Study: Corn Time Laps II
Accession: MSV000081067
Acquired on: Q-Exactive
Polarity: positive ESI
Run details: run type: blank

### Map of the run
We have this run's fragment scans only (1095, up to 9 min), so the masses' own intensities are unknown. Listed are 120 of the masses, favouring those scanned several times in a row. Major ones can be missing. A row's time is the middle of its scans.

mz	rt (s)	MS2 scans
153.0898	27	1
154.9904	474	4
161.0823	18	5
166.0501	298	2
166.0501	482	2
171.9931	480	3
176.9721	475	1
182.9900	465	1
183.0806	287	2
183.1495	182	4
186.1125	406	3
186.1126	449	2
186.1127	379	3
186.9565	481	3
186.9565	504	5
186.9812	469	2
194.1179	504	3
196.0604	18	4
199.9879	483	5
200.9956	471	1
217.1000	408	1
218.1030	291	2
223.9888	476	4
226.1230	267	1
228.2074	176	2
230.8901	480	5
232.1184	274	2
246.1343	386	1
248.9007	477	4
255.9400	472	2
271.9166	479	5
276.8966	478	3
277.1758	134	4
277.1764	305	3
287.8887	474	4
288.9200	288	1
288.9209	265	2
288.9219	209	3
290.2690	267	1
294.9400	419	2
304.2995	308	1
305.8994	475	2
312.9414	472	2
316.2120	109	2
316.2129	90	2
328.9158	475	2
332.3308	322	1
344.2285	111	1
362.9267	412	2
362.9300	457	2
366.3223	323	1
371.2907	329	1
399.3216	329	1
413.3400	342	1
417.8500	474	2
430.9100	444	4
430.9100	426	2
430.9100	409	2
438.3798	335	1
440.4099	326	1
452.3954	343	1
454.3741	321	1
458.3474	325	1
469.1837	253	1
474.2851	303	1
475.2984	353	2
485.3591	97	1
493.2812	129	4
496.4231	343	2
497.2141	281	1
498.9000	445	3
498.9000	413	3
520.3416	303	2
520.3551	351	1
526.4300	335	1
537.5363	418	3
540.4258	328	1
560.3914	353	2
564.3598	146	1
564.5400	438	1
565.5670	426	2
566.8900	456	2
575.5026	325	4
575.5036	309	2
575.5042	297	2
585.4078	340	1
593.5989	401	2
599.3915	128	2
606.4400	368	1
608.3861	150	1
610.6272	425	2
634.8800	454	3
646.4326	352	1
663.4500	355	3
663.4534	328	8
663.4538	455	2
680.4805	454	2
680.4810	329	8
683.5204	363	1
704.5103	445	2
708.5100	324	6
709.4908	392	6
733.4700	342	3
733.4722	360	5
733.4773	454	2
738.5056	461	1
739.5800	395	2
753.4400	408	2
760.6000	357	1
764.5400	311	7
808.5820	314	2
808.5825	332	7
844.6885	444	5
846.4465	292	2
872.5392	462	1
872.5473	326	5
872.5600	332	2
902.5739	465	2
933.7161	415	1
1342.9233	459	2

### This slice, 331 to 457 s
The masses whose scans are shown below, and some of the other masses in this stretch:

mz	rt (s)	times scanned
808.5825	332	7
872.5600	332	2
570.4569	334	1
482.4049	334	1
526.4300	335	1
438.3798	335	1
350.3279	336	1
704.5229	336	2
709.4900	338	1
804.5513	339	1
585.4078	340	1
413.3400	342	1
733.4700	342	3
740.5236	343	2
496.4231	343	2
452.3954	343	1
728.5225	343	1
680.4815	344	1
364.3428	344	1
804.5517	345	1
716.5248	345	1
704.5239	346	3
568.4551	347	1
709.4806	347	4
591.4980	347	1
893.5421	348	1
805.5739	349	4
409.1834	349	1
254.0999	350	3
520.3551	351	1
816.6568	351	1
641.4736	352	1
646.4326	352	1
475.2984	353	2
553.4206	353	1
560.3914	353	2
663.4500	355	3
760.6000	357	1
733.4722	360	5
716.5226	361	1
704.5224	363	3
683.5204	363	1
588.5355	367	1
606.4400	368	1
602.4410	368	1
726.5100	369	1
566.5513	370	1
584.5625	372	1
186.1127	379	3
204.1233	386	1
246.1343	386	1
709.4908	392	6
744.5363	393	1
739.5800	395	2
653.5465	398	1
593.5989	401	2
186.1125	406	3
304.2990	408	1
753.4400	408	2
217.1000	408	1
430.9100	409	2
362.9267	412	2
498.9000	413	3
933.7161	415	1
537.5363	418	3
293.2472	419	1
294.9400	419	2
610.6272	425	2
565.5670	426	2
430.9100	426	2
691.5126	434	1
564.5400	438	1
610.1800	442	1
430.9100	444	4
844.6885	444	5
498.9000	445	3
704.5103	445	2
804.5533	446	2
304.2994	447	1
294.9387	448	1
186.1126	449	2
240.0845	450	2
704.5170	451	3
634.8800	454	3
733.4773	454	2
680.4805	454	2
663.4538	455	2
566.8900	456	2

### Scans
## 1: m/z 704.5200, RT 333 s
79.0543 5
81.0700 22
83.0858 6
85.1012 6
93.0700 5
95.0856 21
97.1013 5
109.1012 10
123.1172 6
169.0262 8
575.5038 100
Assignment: The ion is C38H75NO8P+. Confidence 1.00. Class: Glycerophospholipids.
Peaks: 575.5038 C37H67O4+; 169.0262 C4H10O5P+; 123.1172 C9H15+; 109.1012 C8H13+; 97.1013 C7H13+; 95.0856 C7H11+; 93.0700 C7H9+; 85.1012 C6H13+; 83.0858 C6H11+; 81.0700 C6H9+; 79.0543 C6H7+

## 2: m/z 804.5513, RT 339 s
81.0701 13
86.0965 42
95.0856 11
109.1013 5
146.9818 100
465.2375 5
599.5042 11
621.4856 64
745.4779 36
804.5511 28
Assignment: Tentatively the lipid PC 36:4 (C44H80NO8P, [M+Na]+). Confidence 0.60.
Peaks: 804.5511 C44H80NNaO8P+ precursor; 745.4779 C41H71NaO8P+ (loss of C3H9N); 146.9818 C2H5NaO4P+; 109.1013 C8H13+; 95.0856 C7H11+; 86.0965 C5H12N+; 81.0701 C6H9+

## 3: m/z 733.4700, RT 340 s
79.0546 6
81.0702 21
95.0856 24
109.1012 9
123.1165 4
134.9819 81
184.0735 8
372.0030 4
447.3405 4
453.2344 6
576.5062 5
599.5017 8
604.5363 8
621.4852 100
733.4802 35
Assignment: By mass alone: 109.1012 C8H13+, 95.0856 C7H11+, 81.0702 C6H9+, 79.0546 C6H7+.

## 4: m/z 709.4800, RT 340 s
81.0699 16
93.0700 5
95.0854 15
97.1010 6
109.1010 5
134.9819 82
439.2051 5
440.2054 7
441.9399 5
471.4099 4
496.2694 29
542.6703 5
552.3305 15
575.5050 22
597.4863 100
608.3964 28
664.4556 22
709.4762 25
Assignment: The ion is C38H71NaO8P+.

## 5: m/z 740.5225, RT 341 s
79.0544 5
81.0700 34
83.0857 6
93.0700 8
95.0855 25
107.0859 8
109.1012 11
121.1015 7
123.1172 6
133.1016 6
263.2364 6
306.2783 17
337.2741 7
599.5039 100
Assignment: [M+H]+ of PE 36:4, C41H74NO8P (rule-based lipid annotation).
Peaks: 599.5039 C39H67O4+ (loss of C2H8NO4P); 337.2741 C21H37O3+; 306.2783 C20H36NO+; 263.2364 C18H31O+; 133.1016 C10H13+; 123.1172 C9H15+; 121.1015 C9H13+; 109.1012 C8H13+; 107.0859 C8H11+; 95.0855 C7H11+; 93.0700 C7H9+; 83.0857 C6H11+; 81.0700 C6H9+; 79.0544 C6H7+

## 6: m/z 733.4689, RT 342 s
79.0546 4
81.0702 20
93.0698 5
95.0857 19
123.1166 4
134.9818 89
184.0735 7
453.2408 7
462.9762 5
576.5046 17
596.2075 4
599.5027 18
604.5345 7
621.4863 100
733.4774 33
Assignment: Best ion formula, uncertain: C40H69NaO8P+. The selected precursor is its M+2 isotope peak. Confidence 0.65.

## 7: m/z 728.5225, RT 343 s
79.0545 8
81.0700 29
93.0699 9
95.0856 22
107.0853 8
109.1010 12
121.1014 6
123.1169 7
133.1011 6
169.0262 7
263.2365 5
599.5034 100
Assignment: Likely CCCCCC=CCC=CCCCCCCCC(=O)OCC(COP(=O)(O)OC)OC(=O)CCCCCCCC=CCC=CCCCCC or a close isomer (C40H71O8P, [M+NH4]+). Confidence 0.74.
Peaks: 599.5034 C39H67O4+; 263.2365 C18H31O+; 169.0262 C4H10O5P+; 133.1011 C10H13+; 123.1169 C9H15+; 121.1014 C9H13+; 109.1010 C8H13+; 107.0853 C8H11+; 95.0856 C7H11+; 93.0699 C7H9+; 81.0700 C6H9+; 79.0545 C6H7+

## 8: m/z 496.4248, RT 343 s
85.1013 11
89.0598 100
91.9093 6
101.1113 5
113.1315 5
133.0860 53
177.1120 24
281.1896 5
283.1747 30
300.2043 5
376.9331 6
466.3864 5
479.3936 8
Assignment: C26H58NO7+; most likely C26H54O7 as [M+NH4]+. No structure assigned. Confidence 0.89.
Peaks: 479.3936 C26H55O7+ (loss of NH3); 283.1747 C12H27O7+; 113.1315 C8H17+; 85.1013 C6H13+

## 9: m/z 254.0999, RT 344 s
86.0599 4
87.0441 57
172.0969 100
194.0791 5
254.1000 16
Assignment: Tentatively 2-[acetyl(2-acetyloxyethyl)amino]ethyl acetate, CC(=O)OCCN(CCOC(C)=O)C(C)=O (C10H17NO5, [M+Na]+). Confidence 0.65. Class: Carboxylic acids and derivatives.
Peaks: 254.1000 C10H17NNaO5+ precursor; 194.0791 C8H13NNaO3+ (loss of C2H4O2); 172.0969 C8H14NO3+ (loss of C2H3NaO2); 87.0441 C4H7O2+ (loss of C6H10NNaO3); 86.0599 C4H8NO+ (loss of C6H9NaO4)
Structure candidates for C10H17NO5 [M+Na]+, most likely first: 2-[acetyl(2-acetyloxyethyl)amino]ethyl acetate, CC(=O)OCCN(CCOC(C)=O)C(C)=O, p=0.65; not listed, p=0.35

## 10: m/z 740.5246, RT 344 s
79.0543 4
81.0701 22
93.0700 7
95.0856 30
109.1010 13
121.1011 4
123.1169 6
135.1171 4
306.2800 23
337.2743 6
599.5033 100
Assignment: Lipid: PE 36:4 (C41H74NO8P, [M+H]+).
Peaks: 599.5033 C39H67O4+ (loss of C2H8NO4P); 337.2743 C21H37O3+; 306.2800 C20H36NO+; 135.1171 C10H15+; 123.1169 C9H15+; 121.1011 C9H13+; 109.1010 C8H13+; 95.0856 C7H11+; 93.0700 C7H9+; 81.0701 C6H9+; 79.0543 C6H7+

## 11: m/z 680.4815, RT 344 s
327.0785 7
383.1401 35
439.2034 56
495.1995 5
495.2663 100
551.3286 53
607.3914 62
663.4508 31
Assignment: [M+NH4]+ of C42H63O4P: Tris(2,4-di-tert-butylphenyl)phosphate, CC(C)(C)c1ccc(OP(=O)(Oc2ccc(C(C)(C)C)cc2C(C)(C)C)Oc2ccc(C(C)(C)C)cc2C(C)(C)C)c(C(C)(C)C)c1, or an isomer much like it. Confidence 0.92. Class: Organic phosphoric acids and derivatives.
Peaks: 663.4508 C42H64O4P+ (loss of NH3); 607.3914 C38H56O4P+ (loss of C4H11N); 551.3286 C34H48O4P+ (loss of C8H19N); 495.2663 C30H40O4P+ (loss of C12H27N); 439.2034 C26H32O4P+; 383.1401 C22H24O4P+
Structure candidates for C42H63O4P [M+NH4]+, most likely first: Tris(2,4-di-tert-butylphenyl)phosphate, CC(C)(C)c1ccc(OP(=O)(Oc2ccc(C(C)(C)C)cc2C(C)(C)C)Oc2ccc(C(C)(C)C)cc2C(C)(C)C)c(C(C)(C)C)c1, p=0.43; not listed, p=0.57

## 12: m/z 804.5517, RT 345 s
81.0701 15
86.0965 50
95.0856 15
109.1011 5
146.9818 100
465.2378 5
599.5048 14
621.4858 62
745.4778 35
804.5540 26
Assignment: Tentatively the lipid PC 36:4 (C44H80NO8P, [M+Na]+). Confidence 0.59.
Peaks: 804.5540 C44H80NNaO8P+ precursor; 745.4778 C41H71NaO8P+ (loss of C3H9N); 146.9818 C2H5NaO4P+; 109.1011 C8H13+; 95.0856 C7H11+; 86.0965 C5H12N+; 81.0701 C6H9+

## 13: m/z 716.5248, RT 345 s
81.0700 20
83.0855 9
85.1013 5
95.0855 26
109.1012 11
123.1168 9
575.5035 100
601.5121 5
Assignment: Fragments are those of a phosphatidylethanolamine. Mass fits PE 34:2, C39H74NO8P, as [M+H]+.
Peaks: 575.5035 C37H67O4+ (loss of C2H8NO4P); 123.1168 C9H15+; 109.1012 C8H13+; 95.0855 C7H11+; 85.1013 C6H13+; 83.0855 C6H11+; 81.0700 C6H9+

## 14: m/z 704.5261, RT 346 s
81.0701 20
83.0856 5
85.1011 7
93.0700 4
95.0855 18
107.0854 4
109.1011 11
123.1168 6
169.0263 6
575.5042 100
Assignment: The ion is C38H75NO8P+. Confidence 1.00.
Peaks: 575.5042 C37H67O4+; 169.0263 C4H10O5P+; 123.1168 C9H15+; 109.1011 C8H13+; 107.0854 C8H11+; 95.0855 C7H11+; 93.0700 C7H9+; 85.1011 C6H13+; 83.0856 C6H11+; 81.0701 C6H9+

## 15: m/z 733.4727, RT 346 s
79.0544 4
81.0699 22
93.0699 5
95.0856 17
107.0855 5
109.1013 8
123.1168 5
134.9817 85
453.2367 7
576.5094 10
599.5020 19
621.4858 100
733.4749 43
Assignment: Best ion formula, uncertain: C40H71NaO8P+. Confidence 0.76. Class: Glycerophospholipids.
Peaks: 733.4749 C40H71NaO8P+ precursor; 453.2367 C22H39NaO6P+; 134.9817 CH5NaO4P+; 123.1168 C9H15+; 109.1013 C8H13+; 107.0855 C8H11+; 95.0856 C7H11+; 93.0699 C7H9+; 81.0699 C6H9+; 79.0544 C6H7+

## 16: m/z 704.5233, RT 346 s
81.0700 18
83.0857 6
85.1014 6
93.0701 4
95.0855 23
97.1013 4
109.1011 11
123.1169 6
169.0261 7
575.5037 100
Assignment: The ion is C38H75NO8P+. Confidence 1.00. Class: Glycerophospholipids.
Peaks: 575.5037 C37H67O4+; 169.0261 C4H10O5P+; 123.1169 C9H15+; 109.1011 C8H13+; 97.1013 C7H13+; 95.0855 C7H11+; 93.0701 C7H9+; 85.1014 C6H13+; 83.0857 C6H11+; 81.0700 C6H9+

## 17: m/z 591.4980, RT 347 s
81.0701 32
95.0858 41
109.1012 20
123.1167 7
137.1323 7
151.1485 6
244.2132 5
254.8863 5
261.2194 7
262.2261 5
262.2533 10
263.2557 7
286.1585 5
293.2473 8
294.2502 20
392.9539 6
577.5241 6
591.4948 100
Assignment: Best ion formula, uncertain: C37H67O5+. Confidence 0.70.
Peaks: 591.4948 C37H67O5+ precursor; 293.2473 C19H33O2+; 151.1485 C11H19+; 137.1323 C10H17+; 123.1167 C9H15+; 109.1012 C8H13+; 95.0858 C7H11+; 81.0701 C6H9+

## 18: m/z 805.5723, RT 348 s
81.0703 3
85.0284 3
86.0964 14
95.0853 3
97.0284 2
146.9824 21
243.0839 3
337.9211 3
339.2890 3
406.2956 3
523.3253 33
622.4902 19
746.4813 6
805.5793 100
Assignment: By mass alone: 95.0853 C7H11+, 86.0964 C5H12N+, 85.0284 C4H5O2+, 81.0703 C6H9+.

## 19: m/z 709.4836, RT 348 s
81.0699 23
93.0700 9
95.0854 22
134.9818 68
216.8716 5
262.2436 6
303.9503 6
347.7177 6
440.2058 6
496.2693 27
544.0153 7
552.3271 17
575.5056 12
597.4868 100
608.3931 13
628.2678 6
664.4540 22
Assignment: The ion is C38H71NaO8P+.

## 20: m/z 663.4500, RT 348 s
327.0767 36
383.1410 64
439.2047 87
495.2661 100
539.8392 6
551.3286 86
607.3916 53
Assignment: Formula C42H63O4P, ion [M+H]+. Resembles Tris(2,4-di-tert-butylphenyl)phosphate (CC(C)(C)c1ccc(OP(=O)(Oc2ccc(C(C)(C)C)cc2C(C)(C)C)Oc2ccc(C(C)(C)C)cc2C(C)(C)C)c(C(C)(C)C)c1) but not peak for peak; possibly an isomer.
Peaks: 607.3916 C38H56O4P+ (loss of C4H8); 551.3286 C34H48O4P+ (loss of C8H16); 495.2661 C30H40O4P+ (loss of C12H24); 439.2047 C26H32O4P+; 383.1410 C22H24O4P+

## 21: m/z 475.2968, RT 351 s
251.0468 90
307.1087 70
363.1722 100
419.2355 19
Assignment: Tentatively bis(2,4-ditert-butylphenyl) hydrogen phosphate, CC(C)(C)c1ccc(OP(=O)(O)Oc2ccc(C(C)(C)C)cc2C(C)(C)C)c(C(C)(C)C)c1 (C28H43O4P, [M+H]+). Confidence 0.59. Class: Organic phosphoric acids and derivatives.
Peaks: 419.2355 C24H36O4P+ (loss of C4H8); 363.1722 C20H28O4P+ (loss of C8H16); 307.1087 C16H20O4P+ (loss of C12H24); 251.0468 C12H12O4P+
Structure candidates for C28H43O4P [M+H]+, most likely first: bis(2,4-ditert-butylphenyl) hydrogen phosphate, CC(C)(C)c1ccc(OP(=O)(O)Oc2ccc(C(C)(C)C)cc2C(C)(C)C)c(C(C)(C)C)c1, p=0.59; not listed, p=0.41

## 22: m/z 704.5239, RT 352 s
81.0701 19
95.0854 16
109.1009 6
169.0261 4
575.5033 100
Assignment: The ion is C38H75NO8P+. Confidence 1.00. Class: Glycerophospholipids.
Peaks: 575.5033 C37H67O4+; 169.0261 C4H10O5P+; 109.1009 C8H13+; 95.0854 C7H11+; 81.0701 C6H9+

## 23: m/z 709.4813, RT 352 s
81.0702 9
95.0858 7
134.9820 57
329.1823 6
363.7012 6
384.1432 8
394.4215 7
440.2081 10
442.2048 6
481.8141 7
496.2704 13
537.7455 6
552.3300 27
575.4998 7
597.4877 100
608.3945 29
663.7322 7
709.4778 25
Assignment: The ion is C38H71NaO8P+.

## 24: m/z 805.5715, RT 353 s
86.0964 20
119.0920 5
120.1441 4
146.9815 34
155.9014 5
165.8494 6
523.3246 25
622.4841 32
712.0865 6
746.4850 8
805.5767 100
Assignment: Best ion formula, uncertain: C42H82N2O10P+. This ion alone may not settle the call.

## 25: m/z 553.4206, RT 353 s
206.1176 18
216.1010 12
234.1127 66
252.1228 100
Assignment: Formula candidates: C31H57N2O6+ 0.37.

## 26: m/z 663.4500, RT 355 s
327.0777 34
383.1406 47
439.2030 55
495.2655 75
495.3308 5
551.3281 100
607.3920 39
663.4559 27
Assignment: Tris(2,4-di-tert-butylphenyl)phosphate, C42H63O4P, [M+H]+, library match (level 2). SMILES CC(C)(C)c1ccc(OP(=O)(Oc2ccc(C(C)(C)C)cc2C(C)(C)C)Oc2ccc(C(C)(C)C)cc2C(C)(C)C)c(C(C)(C)C)c1.
Peaks: 663.4559 C42H64O4P+ precursor; 607.3920 C38H56O4P+ (loss of C4H8); 551.3281 C34H48O4P+ (loss of C8H16); 495.2655 C30H40O4P+ (loss of C12H24); 439.2030 C26H32O4P+; 383.1406 C22H24O4P+

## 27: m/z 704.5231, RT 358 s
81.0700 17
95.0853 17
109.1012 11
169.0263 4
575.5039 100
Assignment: The ion is C38H75NO8P+. Confidence 1.00.
Peaks: 575.5039 C37H67O4+; 169.0263 C4H10O5P+; 109.1012 C8H13+; 95.0853 C7H11+; 81.0700 C6H9+

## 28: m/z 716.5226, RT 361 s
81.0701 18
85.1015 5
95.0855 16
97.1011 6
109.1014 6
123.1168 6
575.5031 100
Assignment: Level 3: PE 34:2 | C39H74NO8P | [M+H]+.
Peaks: 575.5031 C37H67O4+ (loss of C2H8NO4P); 123.1168 C9H15+; 109.1014 C8H13+; 97.1011 C7H13+; 95.0855 C7H11+; 85.1015 C6H13+; 81.0701 C6H9+

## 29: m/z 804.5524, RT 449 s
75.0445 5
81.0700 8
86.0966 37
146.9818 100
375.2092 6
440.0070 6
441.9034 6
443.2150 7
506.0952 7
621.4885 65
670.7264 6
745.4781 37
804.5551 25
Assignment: C44H80NNaO8P+; most likely C44H80NO8P as [M+Na]+. No structure assigned. Confidence 0.95. Class: Glycerophospholipids.
Peaks: 804.5551 C44H80NNaO8P+ precursor; 745.4781 C41H71NaO8P+ (loss of C3H9N); 443.2150 C20H37NaO7P+; 146.9818 C2H5NaO4P+; 86.0966 C5H12N+; 81.0700 C6H9+; 75.0445 C3H7O2+

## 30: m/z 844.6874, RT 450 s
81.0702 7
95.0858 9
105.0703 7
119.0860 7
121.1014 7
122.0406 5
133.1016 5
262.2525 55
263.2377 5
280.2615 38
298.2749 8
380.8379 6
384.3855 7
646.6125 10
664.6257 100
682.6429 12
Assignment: C48H94NO10+; most likely C48H93NO10 as [M+H]+. No structure assigned. Confidence 0.99.
Peaks: 664.6257 C42H82NO4+ (loss of C6H12O6); 646.6125 C42H80NO3+ (loss of C6H14O7); 384.3855 C24H50NO2+; 298.2749 C18H36NO2+; 263.2377 C18H31O+; 262.2525 C18H32N+; 133.1016 C10H13+; 121.1014 C9H13+; 119.0860 C9H11+; 105.0703 C8H9+; 95.0858 C7H11+; 81.0702 C6H9+

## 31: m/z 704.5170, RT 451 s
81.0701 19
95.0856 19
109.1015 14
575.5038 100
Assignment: The ion is C38H75NO8P+. Confidence 0.93. Class: Glycerophospholipids.
Peaks: 575.5038 C37H67O4+; 109.1015 C8H13+; 95.0856 C7H11+; 81.0701 C6H9+

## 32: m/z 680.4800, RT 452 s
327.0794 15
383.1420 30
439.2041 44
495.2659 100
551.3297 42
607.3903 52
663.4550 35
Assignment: [M+NH4]+ of C42H63O4P: Tris(2,4-di-tert-butylphenyl)phosphate, CC(C)(C)c1ccc(OP(=O)(Oc2ccc(C(C)(C)C)cc2C(C)(C)C)Oc2ccc(C(C)(C)C)cc2C(C)(C)C)c(C(C)(C)C)c1, or an isomer much like it. Confidence 0.92. Class: Organic phosphoric acids and derivatives.
Peaks: 663.4550 C42H64O4P+ (loss of NH3); 607.3903 C38H56O4P+ (loss of C4H11N); 551.3297 C34H48O4P+ (loss of C8H19N); 495.2659 C30H40O4P+ (loss of C12H27N); 439.2041 C26H32O4P+; 383.1420 C22H24O4P+
Structure candidates for C42H63O4P [M+NH4]+, most likely first: Tris(2,4-di-tert-butylphenyl)phosphate, CC(C)(C)c1ccc(OP(=O)(Oc2ccc(C(C)(C)C)cc2C(C)(C)C)Oc2ccc(C(C)(C)C)cc2C(C)(C)C)c(C(C)(C)C)c1, p=0.42; not listed, p=0.58

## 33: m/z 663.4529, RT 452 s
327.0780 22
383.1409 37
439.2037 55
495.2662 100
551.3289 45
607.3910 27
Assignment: Elutes with scan 32, and together they fit one molecule, C42H63O4P, as [M+NH4]+ there and [M+H]+ here. [M+H]+ of Tris(2,4-di-tert-butylphenyl)phosphate (C42H63O4P); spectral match. CC(C)(C)c1ccc(OP(=O)(Oc2ccc(C(C)(C)C)cc2C(C)(C)C)Oc2ccc(C(C)(C)C)cc2C(C)(C)C)c(C(C)(C)C)c1. Belongs to Organic acids and derivatives / Organic phosphoric acids and derivatives.
Peaks: 607.3910 C38H56O4P+ (loss of C4H8); 551.3289 C34H48O4P+ (loss of C8H16); 495.2662 C30H40O4P+ (loss of C12H24); 439.2037 C26H32O4P+; 383.1409 C22H24O4P+

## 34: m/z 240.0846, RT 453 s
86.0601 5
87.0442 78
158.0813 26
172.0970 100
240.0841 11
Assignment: The ion is C9H15NNaO5+. This ion alone may not settle the call. Confidence 0.93.
Peaks: 240.0841 C9H15NNaO5+ precursor; 172.0970 C8H14NO3+ (loss of CHNaO2); 158.0813 C7H12NO3+ (loss of C2H3NaO2); 87.0442 C4H7O2+ (loss of C5H8NNaO3); 86.0601 C4H8NO+ (loss of C5H7NaO4)

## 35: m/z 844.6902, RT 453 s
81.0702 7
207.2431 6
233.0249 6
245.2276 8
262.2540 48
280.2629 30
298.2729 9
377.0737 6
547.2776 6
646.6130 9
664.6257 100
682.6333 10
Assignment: C48H94NO10+; most likely C48H93NO10 as [M+H]+. No structure assigned. Confidence 0.98. Class: Sphingolipids.
Peaks: 682.6333 C42H84NO5+ (loss of C6H10O5); 664.6257 C42H82NO4+ (loss of C6H12O6); 646.6130 C42H80NO3+ (loss of C6H14O7); 298.2729 C18H36NO2+; 280.2629 C18H34NO+; 262.2540 C18H32N+; 245.2276 C18H29+; 81.0702 C6H9+

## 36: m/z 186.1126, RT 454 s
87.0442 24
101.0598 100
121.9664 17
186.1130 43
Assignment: The ion is C9H16NO3+. Confidence 0.99.
Peaks: 186.1130 C9H16NO3+ precursor; 101.0598 C5H9O2+ (loss of C4H7NO); 87.0442 C4H7O2+ (loss of C5H9NO)

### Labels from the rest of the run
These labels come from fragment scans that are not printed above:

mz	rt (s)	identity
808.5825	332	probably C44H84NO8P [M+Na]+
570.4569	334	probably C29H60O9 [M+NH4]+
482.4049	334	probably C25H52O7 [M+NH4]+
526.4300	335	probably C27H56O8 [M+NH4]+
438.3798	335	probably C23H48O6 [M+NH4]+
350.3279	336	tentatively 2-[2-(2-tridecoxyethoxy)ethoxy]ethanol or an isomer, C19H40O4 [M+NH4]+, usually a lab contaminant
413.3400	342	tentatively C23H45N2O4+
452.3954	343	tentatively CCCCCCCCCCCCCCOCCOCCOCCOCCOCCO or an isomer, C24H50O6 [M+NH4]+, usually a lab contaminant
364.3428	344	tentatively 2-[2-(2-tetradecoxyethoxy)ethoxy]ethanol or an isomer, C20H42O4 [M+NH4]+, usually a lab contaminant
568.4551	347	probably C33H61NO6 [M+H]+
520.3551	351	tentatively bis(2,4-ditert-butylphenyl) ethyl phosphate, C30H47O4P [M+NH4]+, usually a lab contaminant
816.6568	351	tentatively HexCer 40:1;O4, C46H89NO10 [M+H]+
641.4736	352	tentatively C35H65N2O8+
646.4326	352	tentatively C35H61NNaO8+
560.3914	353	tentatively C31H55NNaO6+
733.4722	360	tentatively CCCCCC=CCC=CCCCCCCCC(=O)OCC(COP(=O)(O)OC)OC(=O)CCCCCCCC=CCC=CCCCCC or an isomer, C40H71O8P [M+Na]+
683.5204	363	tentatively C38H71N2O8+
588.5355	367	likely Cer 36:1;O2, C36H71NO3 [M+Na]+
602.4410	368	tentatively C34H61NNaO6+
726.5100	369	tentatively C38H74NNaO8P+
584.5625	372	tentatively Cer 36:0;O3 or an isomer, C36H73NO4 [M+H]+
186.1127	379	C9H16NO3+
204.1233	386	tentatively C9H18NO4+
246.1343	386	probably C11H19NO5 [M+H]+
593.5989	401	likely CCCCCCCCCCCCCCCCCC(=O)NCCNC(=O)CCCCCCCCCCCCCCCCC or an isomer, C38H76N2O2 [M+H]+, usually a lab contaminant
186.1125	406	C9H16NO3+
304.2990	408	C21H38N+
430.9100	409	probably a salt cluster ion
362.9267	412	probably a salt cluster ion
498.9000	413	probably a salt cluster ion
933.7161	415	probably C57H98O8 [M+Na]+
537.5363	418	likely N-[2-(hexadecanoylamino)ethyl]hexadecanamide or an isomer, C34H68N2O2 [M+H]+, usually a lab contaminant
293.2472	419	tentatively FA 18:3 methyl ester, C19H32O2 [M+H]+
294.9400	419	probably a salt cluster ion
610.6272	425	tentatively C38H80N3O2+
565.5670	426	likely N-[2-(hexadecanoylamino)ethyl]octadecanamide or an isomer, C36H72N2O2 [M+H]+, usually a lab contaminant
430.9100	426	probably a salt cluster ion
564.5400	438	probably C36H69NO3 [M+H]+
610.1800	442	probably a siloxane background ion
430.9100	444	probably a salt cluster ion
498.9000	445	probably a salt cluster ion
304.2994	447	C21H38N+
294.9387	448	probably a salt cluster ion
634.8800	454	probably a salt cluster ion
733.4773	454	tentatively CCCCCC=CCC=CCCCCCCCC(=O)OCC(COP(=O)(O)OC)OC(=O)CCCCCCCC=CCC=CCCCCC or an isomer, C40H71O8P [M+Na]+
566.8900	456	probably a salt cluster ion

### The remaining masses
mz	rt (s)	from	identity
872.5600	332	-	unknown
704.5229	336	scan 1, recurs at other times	C38H75NO8P+ (perhaps background, or a peak's tail)
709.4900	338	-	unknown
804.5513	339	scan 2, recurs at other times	tentatively PC 36:4, C44H80NO8P [M+Na]+ (perhaps background, or a peak's tail)
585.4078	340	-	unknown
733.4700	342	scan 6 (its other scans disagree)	perhaps an isotope peak of C40H69NaO8P+
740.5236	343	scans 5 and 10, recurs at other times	PE 36:4, C41H74NO8P [M+H]+ (perhaps background, or a peak's tail)
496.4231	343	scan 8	probably C26H54O7 [M+NH4]+, in a PEG-type series, so probably a contaminant
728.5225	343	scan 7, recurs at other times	likely CCCCCC=CCC=CCCCCCCCC(=O)OCC(COP(=O)(O)OC)OC(=O)CCCCCCCC=CCC=CCCCCC or an isomer, C40H71O8P [M+NH4]+ (perhaps background, or a peak's tail)
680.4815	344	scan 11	Tris(2,4-di-tert-butylphenyl)phosphate or an isomer, C42H63O4P [M+NH4]+, usually a lab contaminant
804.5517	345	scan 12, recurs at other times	tentatively PC 36:4, C44H80NO8P [M+Na]+ (perhaps background, or a peak's tail)
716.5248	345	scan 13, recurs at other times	PE 34:2, C39H74NO8P [M+H]+ (perhaps background, or a peak's tail)
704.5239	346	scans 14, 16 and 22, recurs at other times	C38H75NO8P+ (perhaps background, or a peak's tail)
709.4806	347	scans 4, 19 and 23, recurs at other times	probably C38H71NaO8P+ (perhaps background, or a peak's tail)
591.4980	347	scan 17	tentatively C37H67O5+
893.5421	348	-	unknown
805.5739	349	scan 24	tentatively C42H82N2O10P+
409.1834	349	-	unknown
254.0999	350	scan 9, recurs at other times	tentatively 2-[acetyl(2-acetyloxyethyl)amino]ethyl acetate, C10H17NO5 [M+Na]+, usually a lab contaminant (perhaps background, or a peak's tail)
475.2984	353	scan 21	tentatively bis(2,4-ditert-butylphenyl) hydrogen phosphate, C28H43O4P [M+H]+, usually a lab contaminant
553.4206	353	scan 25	unknown
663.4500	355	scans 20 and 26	putatively Tris(2,4-di-tert-butylphenyl)phosphate, C42H63O4P [M+H]+, usually a lab contaminant
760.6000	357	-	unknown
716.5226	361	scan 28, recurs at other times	PE 34:2, C39H74NO8P [M+H]+ (perhaps background, or a peak's tail)
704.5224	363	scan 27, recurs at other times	C38H75NO8P+ (perhaps background, or a peak's tail)
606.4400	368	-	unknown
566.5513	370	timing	probably [M+H]+ of the molecule that gives 588.5355 (likely Cer 36:1;O2)
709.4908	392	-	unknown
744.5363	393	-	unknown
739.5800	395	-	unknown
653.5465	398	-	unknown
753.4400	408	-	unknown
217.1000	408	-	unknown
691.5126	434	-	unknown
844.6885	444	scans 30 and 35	probably C48H93NO10 [M+H]+
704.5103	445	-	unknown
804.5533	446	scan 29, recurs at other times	probably C44H80NO8P [M+Na]+ (perhaps background, or a peak's tail)
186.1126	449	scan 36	C9H16NO3+
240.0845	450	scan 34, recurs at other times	probably C9H15NNaO5+ (perhaps background, or a peak's tail)
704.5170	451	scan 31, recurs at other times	C38H75NO8P+ (perhaps background, or a peak's tail)
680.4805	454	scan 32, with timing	probably [M+NH4]+ of the molecule that gives 663.4538 (putatively Tris(2,4-di-tert-butylphenyl)phosphate), usually a lab contaminant
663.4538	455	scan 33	putatively Tris(2,4-di-tert-butylphenyl)phosphate, C42H63O4P [M+H]+, usually a lab contaminant

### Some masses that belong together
- At 367 s, 2 masses probably come from one molecule, likely Cer 36:1;O2 (C36H71NO3): 588.5355 [M+Na]+ and 566.5513 [M+H]+.
- At 455 s, 2 masses probably come from one molecule, putatively Tris(2,4-di-tert-butylphenyl)phosphate (C42H63O4P), usually a lab contaminant: 663.4538 [M+H]+ and 680.4805 [M+NH4]+.